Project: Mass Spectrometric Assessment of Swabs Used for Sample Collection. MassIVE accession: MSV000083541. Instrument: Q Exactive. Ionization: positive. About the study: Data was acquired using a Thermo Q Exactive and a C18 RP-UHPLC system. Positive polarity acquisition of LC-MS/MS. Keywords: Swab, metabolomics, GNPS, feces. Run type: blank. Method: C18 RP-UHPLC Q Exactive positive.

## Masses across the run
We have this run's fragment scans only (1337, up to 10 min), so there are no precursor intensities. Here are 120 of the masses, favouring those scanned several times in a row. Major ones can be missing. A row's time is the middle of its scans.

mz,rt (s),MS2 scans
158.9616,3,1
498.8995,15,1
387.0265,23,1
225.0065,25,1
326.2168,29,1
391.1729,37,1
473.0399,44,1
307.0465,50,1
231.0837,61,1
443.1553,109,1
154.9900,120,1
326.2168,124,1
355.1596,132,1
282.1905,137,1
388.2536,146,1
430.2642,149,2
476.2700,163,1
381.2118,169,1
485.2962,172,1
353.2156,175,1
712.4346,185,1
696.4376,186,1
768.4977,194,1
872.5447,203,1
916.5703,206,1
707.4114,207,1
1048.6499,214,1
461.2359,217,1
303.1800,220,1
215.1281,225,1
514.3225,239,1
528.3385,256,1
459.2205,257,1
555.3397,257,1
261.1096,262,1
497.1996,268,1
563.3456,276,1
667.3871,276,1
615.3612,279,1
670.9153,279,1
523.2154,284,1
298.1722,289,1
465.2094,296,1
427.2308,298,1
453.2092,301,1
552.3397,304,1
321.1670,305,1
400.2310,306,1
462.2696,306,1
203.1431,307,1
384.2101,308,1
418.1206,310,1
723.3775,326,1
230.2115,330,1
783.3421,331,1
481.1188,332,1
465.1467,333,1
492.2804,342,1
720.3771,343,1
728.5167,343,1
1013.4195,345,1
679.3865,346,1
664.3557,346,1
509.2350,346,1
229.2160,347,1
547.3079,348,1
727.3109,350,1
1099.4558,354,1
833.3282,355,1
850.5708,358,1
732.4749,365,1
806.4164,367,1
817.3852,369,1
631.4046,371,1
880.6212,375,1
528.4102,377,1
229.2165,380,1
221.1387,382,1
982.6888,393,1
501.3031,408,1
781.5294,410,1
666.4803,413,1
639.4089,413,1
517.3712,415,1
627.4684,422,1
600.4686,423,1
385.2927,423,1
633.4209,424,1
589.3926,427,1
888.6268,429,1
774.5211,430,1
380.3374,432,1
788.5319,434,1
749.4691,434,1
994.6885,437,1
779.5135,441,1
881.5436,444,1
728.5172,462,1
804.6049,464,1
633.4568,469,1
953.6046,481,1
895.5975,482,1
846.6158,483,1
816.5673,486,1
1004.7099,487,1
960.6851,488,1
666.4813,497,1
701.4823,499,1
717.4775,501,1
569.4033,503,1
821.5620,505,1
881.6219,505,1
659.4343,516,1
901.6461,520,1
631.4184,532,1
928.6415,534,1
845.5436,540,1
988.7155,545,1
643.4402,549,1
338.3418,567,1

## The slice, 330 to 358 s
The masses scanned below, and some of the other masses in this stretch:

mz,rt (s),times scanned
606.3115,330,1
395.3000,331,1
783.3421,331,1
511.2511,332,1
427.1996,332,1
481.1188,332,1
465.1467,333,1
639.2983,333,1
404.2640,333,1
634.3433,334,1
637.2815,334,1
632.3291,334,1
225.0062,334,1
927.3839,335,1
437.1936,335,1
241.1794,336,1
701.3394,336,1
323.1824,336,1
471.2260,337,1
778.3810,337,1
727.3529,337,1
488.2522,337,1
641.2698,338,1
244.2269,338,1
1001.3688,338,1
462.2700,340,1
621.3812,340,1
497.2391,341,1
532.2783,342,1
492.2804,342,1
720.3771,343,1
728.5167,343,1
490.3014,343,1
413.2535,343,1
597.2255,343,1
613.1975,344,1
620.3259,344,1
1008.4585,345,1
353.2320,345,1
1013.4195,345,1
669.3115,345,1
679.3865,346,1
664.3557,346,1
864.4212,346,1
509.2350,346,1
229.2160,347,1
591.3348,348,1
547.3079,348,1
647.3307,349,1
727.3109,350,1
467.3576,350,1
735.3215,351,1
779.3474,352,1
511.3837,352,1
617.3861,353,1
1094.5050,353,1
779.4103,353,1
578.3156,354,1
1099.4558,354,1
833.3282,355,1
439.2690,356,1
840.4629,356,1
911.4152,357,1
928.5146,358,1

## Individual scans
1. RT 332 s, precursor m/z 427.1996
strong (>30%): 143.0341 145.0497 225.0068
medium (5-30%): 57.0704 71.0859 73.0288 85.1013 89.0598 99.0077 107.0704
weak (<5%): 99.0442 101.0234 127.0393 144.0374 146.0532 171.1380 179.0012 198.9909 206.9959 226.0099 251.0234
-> Ion C18H35O9S+, likely [M+H]+ of C18H34O9S; structure open. Estimated probability 0.97.
Structure candidates for C18H34O9S [M+H]+, most likely first: CCCCCCCCCCOCCOCCOC(=O)CC(C(=O)O)S(=O)(=O)O (in silico), p=0.09; CCCCCCCCCCOCCOCCOC(=O)C(CC(=O)O)S(=O)(=O)O (in silico), p=0.07; none of these, p=0.84
Fragment ions: 57.0704: C4H9+; 71.0859: C5H11+; 73.0288: C3H5O2+; 85.1013: C6H13+; 89.0598: C4H9O2+; 99.0077: C4H3O3+; 99.0442: C5H7O2+; 107.0704: C4H11O3+; 143.0341: C6H7O4+; 145.0497: C6H9O4+; 206.9959: C6H7O6S+; 225.0068: C6H9O7S+

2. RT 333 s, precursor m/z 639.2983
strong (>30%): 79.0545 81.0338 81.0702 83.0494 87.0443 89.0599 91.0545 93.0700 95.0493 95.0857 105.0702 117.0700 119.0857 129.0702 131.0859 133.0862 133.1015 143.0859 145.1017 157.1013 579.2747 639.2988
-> Ion C30H48NaO13+, likely [M+Na]+ of C30H48O13; structure open. This ion alone may not settle the call. Estimated probability 0.90.
Fragment ions: 79.0545: C6H7+; 81.0338: C5H5O+; 81.0702: C6H9+; 83.0494: C5H7O+; 87.0443: C4H7O2+; 89.0599: C4H9O2+; 91.0545: C7H7+; 93.0700: C7H9+; 95.0493: C6H7O+; 95.0857: C7H11+; 105.0702: C8H9+; 117.0700: C9H9+; 119.0857: C9H11+; 129.0702: C10H9+; 131.0859: C10H11+; 143.0859: C11H11+; 145.1017: C11H13+; 157.1013: C12H13+; 639.2988: precursor

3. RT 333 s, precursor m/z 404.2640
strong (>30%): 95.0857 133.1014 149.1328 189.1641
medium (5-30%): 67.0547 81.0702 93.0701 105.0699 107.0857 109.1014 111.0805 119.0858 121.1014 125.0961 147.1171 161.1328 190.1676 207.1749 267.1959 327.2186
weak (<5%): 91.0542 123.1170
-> Ion C20H38NO7+, likely [M+NH4]+ of C20H34O7; structure open. Estimated probability 0.99.
Fragment ions: 67.0547: C5H7+; 81.0702: C6H9+; 91.0542: C7H7+; 93.0701: C7H9+; 95.0857: C7H11+; 105.0699: C8H9+; 107.0857: C8H11+; 109.1014: C8H13+; 111.0805: C7H11O+; 119.0858: C9H11+; 121.1014: C9H13+; 123.1170: C9H15+; 125.0961: C8H13O+; 147.1171: C11H15+; 149.1328: C11H17+; 161.1328: C12H17+; 189.1641: C14H21+; 207.1749: C14H23O+; 267.1959: C16H27O3+

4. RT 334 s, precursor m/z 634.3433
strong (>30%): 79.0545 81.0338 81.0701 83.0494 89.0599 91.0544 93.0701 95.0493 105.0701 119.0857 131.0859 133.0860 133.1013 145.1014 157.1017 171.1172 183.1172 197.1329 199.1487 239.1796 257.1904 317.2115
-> Comes out with scan 2, and together they fit one molecule, C30H48O13, as [M+Na]+ there and [M+NH4]+ here. So this ion is probably C30H52NO13+.
Fragment ions: 79.0545: C6H7+; 81.0338: C5H5O+; 81.0701: C6H9+; 83.0494: C5H7O+; 89.0599: C4H9O2+; 91.0544: C7H7+; 93.0701: C7H9+; 95.0493: C6H7O+; 105.0701: C8H9+; 119.0857: C9H11+; 131.0859: C10H11+; 145.1014: C11H13+; 157.1017: C12H13+; 171.1172: C13H15+; 183.1172: C14H15+; 197.1329: C15H17+; 199.1487: C15H19+; 239.1796: C18H23+; 257.1904: C18H25O+; 317.2115: C20H29O3+

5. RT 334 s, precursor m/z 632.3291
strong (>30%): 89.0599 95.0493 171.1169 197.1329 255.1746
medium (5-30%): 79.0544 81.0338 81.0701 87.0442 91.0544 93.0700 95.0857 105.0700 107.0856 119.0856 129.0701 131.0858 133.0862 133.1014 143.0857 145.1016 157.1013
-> Ion C30H50NO13+, likely [M+NH4]+ of C30H46O13; structure open. Estimated probability 0.95.
Fragment ions: 79.0544: C6H7+; 81.0338: C5H5O+; 81.0701: C6H9+; 87.0442: C4H7O2+; 89.0599: C4H9O2+; 91.0544: C7H7+; 93.0700: C7H9+; 95.0493: C6H7O+; 95.0857: C7H11+; 105.0700: C8H9+; 107.0856: C8H11+; 119.0856: C9H11+; 129.0701: C10H9+; 131.0858: C10H11+; 143.0857: C11H11+; 145.1016: C11H13+; 157.1013: C12H13+; 171.1169: C13H15+; 197.1329: C15H17+; 255.1746: C18H23O+

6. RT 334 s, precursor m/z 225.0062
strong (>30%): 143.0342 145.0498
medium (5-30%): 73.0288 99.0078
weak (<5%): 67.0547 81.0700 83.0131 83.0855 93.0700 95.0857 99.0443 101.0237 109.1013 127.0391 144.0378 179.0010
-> Best ion formula, uncertain: C6H9O7S+. Estimated probability 0.50.
Fragment ions: 73.0288: C3H5O2+; 99.0078: C4H3O3+; 143.0342: C6H7O4+ (loss of H2O3S); 145.0498: C6H9O4+ (loss of SO3)

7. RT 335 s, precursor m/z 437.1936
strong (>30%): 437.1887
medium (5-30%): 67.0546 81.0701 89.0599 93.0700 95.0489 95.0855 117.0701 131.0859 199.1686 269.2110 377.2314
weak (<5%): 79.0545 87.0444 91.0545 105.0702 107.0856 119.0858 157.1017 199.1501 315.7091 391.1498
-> By mass alone: 157.1017 C12H13+, 131.0859 C10H11+, 119.0858 C9H11+, 117.0701 C9H9+, 107.0856 C8H11+, 105.0702 C8H9+, 95.0855 C7H11+, 93.0700 C7H9+, 91.0545 C7H7+, 89.0599 C4H9O2+, 87.0444 C4H7O2+, 81.0701 C6H9+, 79.0545 C6H7+, 67.0546 C5H7+. Often a marker: 91.0545 (benzyl or tropylium), 89.0599 (polyethylene glycol unit); isomers are possible.

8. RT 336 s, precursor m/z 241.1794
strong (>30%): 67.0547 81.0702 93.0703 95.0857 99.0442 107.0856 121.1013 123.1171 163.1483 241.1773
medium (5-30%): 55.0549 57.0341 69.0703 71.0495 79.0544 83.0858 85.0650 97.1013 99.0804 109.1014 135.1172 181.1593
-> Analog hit: 12-Hydroxy lauric acid | O=C(O)CCCCCCCCCCCO | [M+H-H2O]+ | delta +42.0106 | +C2H2O. That gives C14H25O3+. The link is tentative.
Fragment ions: 55.0549: C4H7+; 57.0341: C3H5O+; 67.0547: C5H7+; 69.0703: C5H9+; 71.0495: C4H7O+; 79.0544: C6H7+; 81.0702: C6H9+; 83.0858: C6H11+; 85.0650: C5H9O+; 93.0703: C7H9+; 95.0857: C7H11+; 97.1013: C7H13+; 99.0442: C5H7O2+; 99.0804: C6H11O+; 107.0856: C8H11+; 109.1014: C8H13+; 121.1013: C9H13+; 123.1171: C9H15+; 135.1172: C10H15+; 163.1483: C12H19+ (loss of C2H6O3); 181.1593: C12H21O+ (loss of C2H4O2); 241.1773: precursor

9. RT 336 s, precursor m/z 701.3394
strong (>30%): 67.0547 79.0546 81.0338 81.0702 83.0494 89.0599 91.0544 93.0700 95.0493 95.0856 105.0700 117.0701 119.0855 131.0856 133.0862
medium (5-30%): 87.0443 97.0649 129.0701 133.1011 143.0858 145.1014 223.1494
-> By mass alone: 145.1014 C11H13+, 143.0858 C11H11+, 131.0856 C10H11+, 129.0701 C10H9+, 119.0855 C9H11+, 117.0701 C9H9+, 105.0700 C8H9+, 97.0649 C6H9O+, 95.0856 C7H11+, 95.0493 C6H7O+, 93.0700 C7H9+, 91.0544 C7H7+, 89.0599 C4H9O2+, 87.0443 C4H7O2+, 83.0494 C5H7O+, 81.0702 C6H9+, 81.0338 C5H5O+, 79.0546 C6H7+, 67.0547 C5H7+. Often a marker: 91.0544 (benzyl or tropylium), 89.0599 (polyethylene glycol unit); isomers are possible. Tentative formulas, best first: C34H53O15+ 0.36.

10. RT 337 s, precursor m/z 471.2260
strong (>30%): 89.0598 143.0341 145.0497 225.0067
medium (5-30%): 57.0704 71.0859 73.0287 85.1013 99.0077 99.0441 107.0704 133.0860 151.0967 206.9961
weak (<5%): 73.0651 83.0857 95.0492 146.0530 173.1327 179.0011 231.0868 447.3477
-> The ion is C20H39O10S+. Estimated probability 0.97.
Fragment ions: 57.0704: C4H9+; 71.0859: C5H11+; 73.0287: C3H5O2+; 85.1013: C6H13+; 89.0598: C4H9O2+; 99.0077: C4H3O3+; 99.0441: C5H7O2+; 107.0704: C4H11O3+; 143.0341: C6H7O4+; 145.0497: C6H9O4+; 151.0967: C6H15O4+; 173.1327: C13H17+; 206.9961: C6H7O6S+; 225.0067: C6H9O7S+

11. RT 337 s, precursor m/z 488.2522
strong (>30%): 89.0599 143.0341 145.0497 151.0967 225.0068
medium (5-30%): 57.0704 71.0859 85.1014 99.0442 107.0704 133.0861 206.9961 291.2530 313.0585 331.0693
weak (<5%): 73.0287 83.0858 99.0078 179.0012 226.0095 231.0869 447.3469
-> Ion C20H42NO10S+, likely [M+NH4]+ of C20H38O10S; structure open. Estimated probability 0.99. Class: Fatty Acyls.
Structure candidates for C20H38O10S [M+NH4]+, most likely first: CCCCCCCCCCOCCOCCOCCOC(=O)CC(C(=O)O)S(=O)(=O)O (in silico), p=0.08; CCCCCCCCCCOCCOCCOCCOC(=O)C(CC(=O)O)S(=O)(=O)O (in silico), p=0.06; none of these, p=0.86
Fragment ions: 57.0704: C4H9+; 71.0859: C5H11+; 73.0287: C3H5O2+; 85.1014: C6H13+; 89.0599: C4H9O2+; 99.0442: C5H7O2+; 107.0704: C4H11O3+; 143.0341: C6H7O4+; 145.0497: C6H9O4+; 151.0967: C6H15O4+; 206.9961: C6H7O6S+; 225.0068: C6H9O7S+; 291.2530: C16H35O4+; 331.0693: C10H19O10S+

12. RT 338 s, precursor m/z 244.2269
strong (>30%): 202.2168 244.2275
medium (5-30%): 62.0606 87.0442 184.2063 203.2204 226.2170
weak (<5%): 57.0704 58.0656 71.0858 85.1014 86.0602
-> Ion C14H30NO2+, likely [M+H]+ of C14H29NO2; structure open. Estimated probability 0.99. Class: Carboxylic acids and derivatives.
Structure candidates for C14H29NO2 [M+H]+, most likely first: CCCCCCCCCCN(CCO)C(C)=O (in silico), p=0.21; none of these, p=0.79
Fragment ions: 62.0606: C2H8NO+; 87.0442: C4H7O2+; 184.2063: C12H26N+ (loss of C2H4O2); 202.2168: C12H28NO+ (loss of C2H2O); 226.2170: C14H28NO+ (loss of H2O); 244.2275: precursor

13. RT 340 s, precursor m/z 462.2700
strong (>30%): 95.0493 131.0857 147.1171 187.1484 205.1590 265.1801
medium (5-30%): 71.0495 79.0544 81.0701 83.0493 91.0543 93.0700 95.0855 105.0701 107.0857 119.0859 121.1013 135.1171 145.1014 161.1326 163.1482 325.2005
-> Ion C22H40NO9+, likely [M+NH4]+ of C22H36O9; structure open. Estimated probability 0.99. Class: Carboxylic acids and derivatives.
Fragment ions: 71.0495: C4H7O+; 79.0544: C6H7+; 81.0701: C6H9+; 83.0493: C5H7O+; 91.0543: C7H7+; 93.0700: C7H9+; 95.0493: C6H7O+; 95.0855: C7H11+; 105.0701: C8H9+; 107.0857: C8H11+; 119.0859: C9H11+; 121.1013: C9H13+; 131.0857: C10H11+; 135.1171: C10H15+; 145.1014: C11H13+; 147.1171: C11H15+; 161.1326: C12H17+; 163.1482: C12H19+; 187.1484: C14H19+; 205.1590: C14H21O+; 265.1801: C16H25O3+; 325.2005: C18H29O5+

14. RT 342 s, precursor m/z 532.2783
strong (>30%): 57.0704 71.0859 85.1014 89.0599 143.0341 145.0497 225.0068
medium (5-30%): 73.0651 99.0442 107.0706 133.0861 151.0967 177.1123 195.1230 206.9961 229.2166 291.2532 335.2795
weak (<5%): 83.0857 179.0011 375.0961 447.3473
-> Ion C22H46NO11S+, likely [M+NH4]+ of C22H42O11S; structure open. Estimated probability 0.95. Class: Fatty Acyls.
Fragment ions: 57.0704: C4H9+; 71.0859: C5H11+; 73.0651: C4H9O+; 83.0857: C6H11+; 85.1014: C6H13+; 89.0599: C4H9O2+; 99.0442: C5H7O2+; 107.0706: C4H11O3+; 143.0341: C6H7O4+; 145.0497: C6H9O4+; 151.0967: C6H15O4+; 179.0011: C5H7O5S+; 195.1230: C8H19O5+; 206.9961: C6H7O6S+; 225.0068: C6H9O7S+; 229.2166: C14H29O2+; 291.2532: C16H35O4+; 335.2795: C18H39O5+; 375.0961: C12H23O11S+

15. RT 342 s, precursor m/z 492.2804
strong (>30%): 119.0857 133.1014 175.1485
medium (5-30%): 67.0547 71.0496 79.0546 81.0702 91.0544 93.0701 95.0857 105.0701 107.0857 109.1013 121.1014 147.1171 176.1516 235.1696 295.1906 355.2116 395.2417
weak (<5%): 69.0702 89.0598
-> Ion C23H42NO10+, likely [M+NH4]+ of C23H38O10; structure open. Estimated probability 0.97.
Fragment ions: 67.0547: C5H7+; 69.0702: C5H9+; 71.0496: C4H7O+; 79.0546: C6H7+; 81.0702: C6H9+; 89.0598: C4H9O2+; 91.0544: C7H7+; 93.0701: C7H9+; 95.0857: C7H11+; 105.0701: C8H9+; 107.0857: C8H11+; 109.1013: C8H13+; 119.0857: C9H11+; 121.1014: C9H13+; 147.1171: C11H15+; 175.1485: C13H19+; 235.1696: C15H23O2+; 295.1906: C17H27O4+; 355.2116: C19H31O6+; 395.2417: C22H35O6+

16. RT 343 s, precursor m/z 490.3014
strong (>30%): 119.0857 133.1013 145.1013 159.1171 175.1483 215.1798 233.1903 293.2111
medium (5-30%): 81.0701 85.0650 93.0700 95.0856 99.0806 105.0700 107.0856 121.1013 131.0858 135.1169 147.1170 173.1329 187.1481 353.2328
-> Ion C24H44NO9+, likely [M+NH4]+ of C24H40O9; structure open. Estimated probability 0.97.
Fragment ions: 81.0701: C6H9+; 85.0650: C5H9O+; 93.0700: C7H9+; 95.0856: C7H11+; 99.0806: C6H11O+; 105.0700: C8H9+; 107.0856: C8H11+; 119.0857: C9H11+; 121.1013: C9H13+; 131.0858: C10H11+; 135.1169: C10H15+; 145.1013: C11H13+; 147.1170: C11H15+; 159.1171: C12H15+; 173.1329: C13H17+; 175.1483: C13H19+; 187.1481: C14H19+; 215.1798: C16H23+; 233.1903: C16H25O+; 293.2111: C18H29O3+; 353.2328: C20H33O5+

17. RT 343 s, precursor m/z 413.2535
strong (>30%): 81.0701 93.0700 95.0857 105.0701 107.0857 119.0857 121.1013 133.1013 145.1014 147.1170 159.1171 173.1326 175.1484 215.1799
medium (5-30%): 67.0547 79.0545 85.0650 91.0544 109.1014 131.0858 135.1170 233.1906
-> Ion C22H37O7+, likely [M+H]+ of C22H36O7; structure open. Estimated probability 0.88.
Fragment ions: 67.0547: C5H7+; 79.0545: C6H7+; 81.0701: C6H9+; 85.0650: C5H9O+; 91.0544: C7H7+; 93.0700: C7H9+; 95.0857: C7H11+; 105.0701: C8H9+; 107.0857: C8H11+; 109.1014: C8H13+; 119.0857: C9H11+; 121.1013: C9H13+; 131.0858: C10H11+; 135.1170: C10H15+; 145.1014: C11H13+; 147.1170: C11H15+; 159.1171: C12H15+; 173.1326: C13H17+; 175.1484: C13H19+; 215.1799: C16H23+; 233.1906: C16H25O+

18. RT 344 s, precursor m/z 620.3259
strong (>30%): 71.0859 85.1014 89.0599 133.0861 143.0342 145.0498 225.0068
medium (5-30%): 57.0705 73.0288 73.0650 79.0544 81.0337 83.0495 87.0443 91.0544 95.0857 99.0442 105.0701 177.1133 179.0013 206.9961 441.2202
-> By mass alone: 143.0342 C6H7O4+, 105.0701 C8H9+, 99.0442 C5H7O2+, 95.0857 C7H11+, 91.0544 C7H7+, 89.0599 C4H9O2+, 87.0443 C4H7O2+, 85.1014 C6H13+, 83.0495 C5H7O+, 81.0337 C5H5O+, 79.0544 C6H7+, 73.0650 C4H9O+, 73.0288 C3H5O2+, 71.0859 C5H11+, 57.0705 C4H9+. Often a marker: 89.0599 (polyethylene glycol unit); isomers are possible.

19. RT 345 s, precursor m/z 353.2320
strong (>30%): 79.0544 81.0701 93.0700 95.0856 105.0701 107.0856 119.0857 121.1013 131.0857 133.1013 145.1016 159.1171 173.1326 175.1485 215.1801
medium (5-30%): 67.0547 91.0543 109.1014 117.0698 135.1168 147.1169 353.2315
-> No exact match. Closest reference: Grindelic acid, CC1=CCC2C(C)(C)CCCC2(C)C12CCC(C)(CC(=O)O)O2 ([M+H]+ 321.2424), shifted by +31.9898 (+O2). So [M+H]+ of C20H32O5. Suggests two more oxygens. The link is tentative.
Fragment ions: 67.0547: C5H7+; 79.0544: C6H7+; 81.0701: C6H9+; 91.0543: C7H7+; 93.0700: C7H9+; 95.0856: C7H11+; 105.0701: C8H9+; 107.0856: C8H11+; 109.1014: C8H13+; 117.0698: C9H9+; 119.0857: C9H11+; 121.1013: C9H13+; 131.0857: C10H11+; 135.1168: C10H15+; 145.1016: C11H13+; 147.1169: C11H15+; 159.1171: C12H15+; 173.1326: C13H17+; 175.1485: C13H19+; 353.2315: precursor

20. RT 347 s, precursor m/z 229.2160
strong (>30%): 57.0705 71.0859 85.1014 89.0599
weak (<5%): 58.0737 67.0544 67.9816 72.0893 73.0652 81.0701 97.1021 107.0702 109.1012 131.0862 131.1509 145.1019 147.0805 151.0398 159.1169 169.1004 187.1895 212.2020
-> Ion C14H29O2+, likely [M+H]+ of C14H28O2; structure open. Estimated probability 0.86.
Fragment ions: 57.0705: C4H9+; 71.0859: C5H11+; 73.0652: C4H9O+; 85.1014: C6H13+

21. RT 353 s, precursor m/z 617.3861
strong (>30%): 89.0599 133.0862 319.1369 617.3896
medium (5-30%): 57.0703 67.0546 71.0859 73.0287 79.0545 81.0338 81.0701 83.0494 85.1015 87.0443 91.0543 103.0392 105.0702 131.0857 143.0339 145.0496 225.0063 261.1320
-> By mass alone: 131.0857 C10H11+, 105.0702 C8H9+, 103.0392 C4H7O3+, 91.0543 C7H7+, 89.0599 C4H9O2+, 87.0443 C4H7O2+, 85.1015 C6H13+, 83.0494 C5H7O+, 81.0701 C6H9+, 81.0338 C5H5O+, 79.0545 C6H7+, 73.0287 C3H5O2+, 71.0859 C5H11+, 67.0546 C5H7+, 57.0703 C4H9+. Often a marker: 89.0599 (polyethylene glycol unit); isomers are possible.

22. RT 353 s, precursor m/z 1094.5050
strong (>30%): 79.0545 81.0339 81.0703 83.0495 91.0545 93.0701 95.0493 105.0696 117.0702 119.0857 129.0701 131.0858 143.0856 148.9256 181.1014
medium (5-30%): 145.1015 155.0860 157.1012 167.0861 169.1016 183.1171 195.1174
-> By mass alone: 169.1016 C13H13+, 157.1012 C12H13+, 155.0860 C12H11+, 145.1015 C11H13+, 143.0856 C11H11+, 131.0858 C10H11+, 129.0701 C10H9+, 119.0857 C9H11+, 117.0702 C9H9+, 105.0696 C8H9+, 95.0493 C6H7O+, 93.0701 C7H9+, 91.0545 C7H7+, 83.0495 C5H7O+, 81.0703 C6H9+, 81.0339 C5H5O+, 79.0545 C6H7+. Often a marker: 91.0545 (benzyl or tropylium); isomers are possible.

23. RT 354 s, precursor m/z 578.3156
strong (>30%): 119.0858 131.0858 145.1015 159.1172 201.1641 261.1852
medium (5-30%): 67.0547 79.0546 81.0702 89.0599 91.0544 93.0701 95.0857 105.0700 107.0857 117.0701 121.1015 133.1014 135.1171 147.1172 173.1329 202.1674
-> Ion C27H48NO12+, likely [M+NH4]+ of C27H44O12; structure open. Estimated probability 0.90.
Fragment ions: 67.0547: C5H7+; 79.0546: C6H7+; 81.0702: C6H9+; 89.0599: C4H9O2+; 91.0544: C7H7+; 93.0701: C7H9+; 95.0857: C7H11+; 105.0700: C8H9+; 107.0857: C8H11+; 117.0701: C9H9+; 119.0858: C9H11+; 121.1015: C9H13+; 131.0858: C10H11+; 135.1171: C10H15+; 145.1015: C11H13+; 147.1172: C11H15+; 159.1172: C12H15+; 173.1329: C13H17+; 201.1641: C15H21+; 261.1852: C17H25O2+

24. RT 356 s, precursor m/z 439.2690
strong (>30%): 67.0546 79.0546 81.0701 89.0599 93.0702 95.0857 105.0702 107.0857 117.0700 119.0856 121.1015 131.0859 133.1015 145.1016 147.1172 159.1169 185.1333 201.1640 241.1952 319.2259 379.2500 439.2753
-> Tentative formulas, best first: C24H39O7+ 0.83. Top candidate: [M+H]+ of C24H38O7. Assuming C24H39O7+: assigned ions: 379.2500 C22H35O5+, 319.2259 C20H31O3+, 241.1952 C18H25+, 201.1640 C15H21+, 185.1333 C14H17+, 159.1169 C12H15+, 147.1172 C11H15+, 145.1016 C11H13+, 131.0859 C10H11+, 121.1015 C9H13+, 119.0856 C9H11+, 117.0700 C9H9+, 107.0857 C8H11+, 105.0702 C8H9+, 95.0857 C7H11+, 93.0702 C7H9+, 81.0701 C6H9+, 79.0546 C6H7+, 67.0546 C5H7+.

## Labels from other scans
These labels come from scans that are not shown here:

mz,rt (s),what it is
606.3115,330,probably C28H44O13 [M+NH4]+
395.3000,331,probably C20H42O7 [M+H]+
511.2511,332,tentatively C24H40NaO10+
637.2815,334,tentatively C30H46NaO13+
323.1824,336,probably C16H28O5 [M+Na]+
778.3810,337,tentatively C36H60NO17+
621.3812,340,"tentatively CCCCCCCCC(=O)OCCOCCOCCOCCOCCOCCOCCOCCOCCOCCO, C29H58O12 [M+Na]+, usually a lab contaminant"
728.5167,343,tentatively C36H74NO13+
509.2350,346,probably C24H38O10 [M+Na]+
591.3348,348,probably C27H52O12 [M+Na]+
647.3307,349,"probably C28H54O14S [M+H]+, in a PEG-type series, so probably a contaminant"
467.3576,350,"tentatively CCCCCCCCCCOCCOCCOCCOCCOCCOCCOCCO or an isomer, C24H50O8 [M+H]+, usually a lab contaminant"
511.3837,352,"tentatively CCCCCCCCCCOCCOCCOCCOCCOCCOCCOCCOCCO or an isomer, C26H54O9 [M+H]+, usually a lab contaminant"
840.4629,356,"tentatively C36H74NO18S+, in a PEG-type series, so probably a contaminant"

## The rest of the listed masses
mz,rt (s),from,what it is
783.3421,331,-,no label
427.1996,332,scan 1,probably C18H34O9S [M+H]+
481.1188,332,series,"likely an ethoxylated polymer, in a series with steps of C2H4O"
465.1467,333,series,"likely an ethoxylated polymer, in a series with steps of C2H4O"
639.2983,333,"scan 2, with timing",probably [M+Na]+ of the molecule that gives 634.3433 (C30H48O13)
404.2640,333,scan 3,probably C20H34O7 [M+NH4]+
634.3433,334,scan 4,probably C30H48O13 [M+NH4]+
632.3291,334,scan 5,probably C30H46O13 [M+NH4]+
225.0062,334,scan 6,tentatively C6H9O7S+
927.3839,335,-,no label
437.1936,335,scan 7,no label
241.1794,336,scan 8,C14H25O3+
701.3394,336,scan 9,no label
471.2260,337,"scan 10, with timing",probably [M+H]+ of the molecule that gives 488.2522 (C20H38O10S)
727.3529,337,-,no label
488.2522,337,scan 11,probably C20H38O10S [M+NH4]+
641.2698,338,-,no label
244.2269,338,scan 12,probably C14H29NO2 [M+H]+
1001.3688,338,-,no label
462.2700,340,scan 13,probably C22H36O9 [M+NH4]+
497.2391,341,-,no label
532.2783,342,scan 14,probably C22H42O11S [M+NH4]+
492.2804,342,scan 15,probably C23H38O10 [M+NH4]+
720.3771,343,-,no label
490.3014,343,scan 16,probably C24H40O9 [M+NH4]+
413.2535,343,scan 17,probably C22H36O7 [M+H]+
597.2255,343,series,"likely an ethoxylated polymer, in a series with steps of C2H4O"
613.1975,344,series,"likely an ethoxylated polymer, in a series with steps of C2H4O"
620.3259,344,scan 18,no label
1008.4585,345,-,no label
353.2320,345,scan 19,probably C20H32O5 [M+H]+
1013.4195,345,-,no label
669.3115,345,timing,"probably [M+Na]+ of the molecule that gives 647.3307 (C28H54O14S), in a PEG-type series, so probably a contaminant"
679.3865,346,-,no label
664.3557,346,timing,"probably [M+NH4]+ of the molecule that gives 647.3307 (C28H54O14S), in a PEG-type series, so probably a contaminant"
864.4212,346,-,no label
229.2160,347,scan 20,probably C14H28O2 [M+H]+
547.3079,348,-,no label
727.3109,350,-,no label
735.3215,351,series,"likely an ethoxylated polymer, in a series with steps of C2H4O"
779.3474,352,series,"likely an ethoxylated polymer, in a series with steps of C2H4O"
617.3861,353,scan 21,no label
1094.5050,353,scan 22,no label
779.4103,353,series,"likely an ethoxylated polymer, in a series with steps of C2H4O"
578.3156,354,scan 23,probably C27H44O12 [M+NH4]+
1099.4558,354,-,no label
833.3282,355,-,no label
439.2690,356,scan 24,no label
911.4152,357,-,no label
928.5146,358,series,"likely an ethoxylated polymer, in a series with steps of C2H4O"

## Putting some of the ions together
- At 334 s, 2 masses probably come from one molecule, C30H48O13: 634.3433 [M+NH4]+ and 639.2983 [M+Na]+.
- At 337 s, 2 masses probably come from one molecule, C20H38O10S: 488.2522 [M+NH4]+ and 471.2260 [M+H]+.
- At 349 s, 3 masses probably come from one molecule, C28H54O14S, in a PEG-type series, so probably a contaminant: 647.3307 [M+H]+, 669.3115 [M+Na]+ and 664.3557 [M+NH4]+.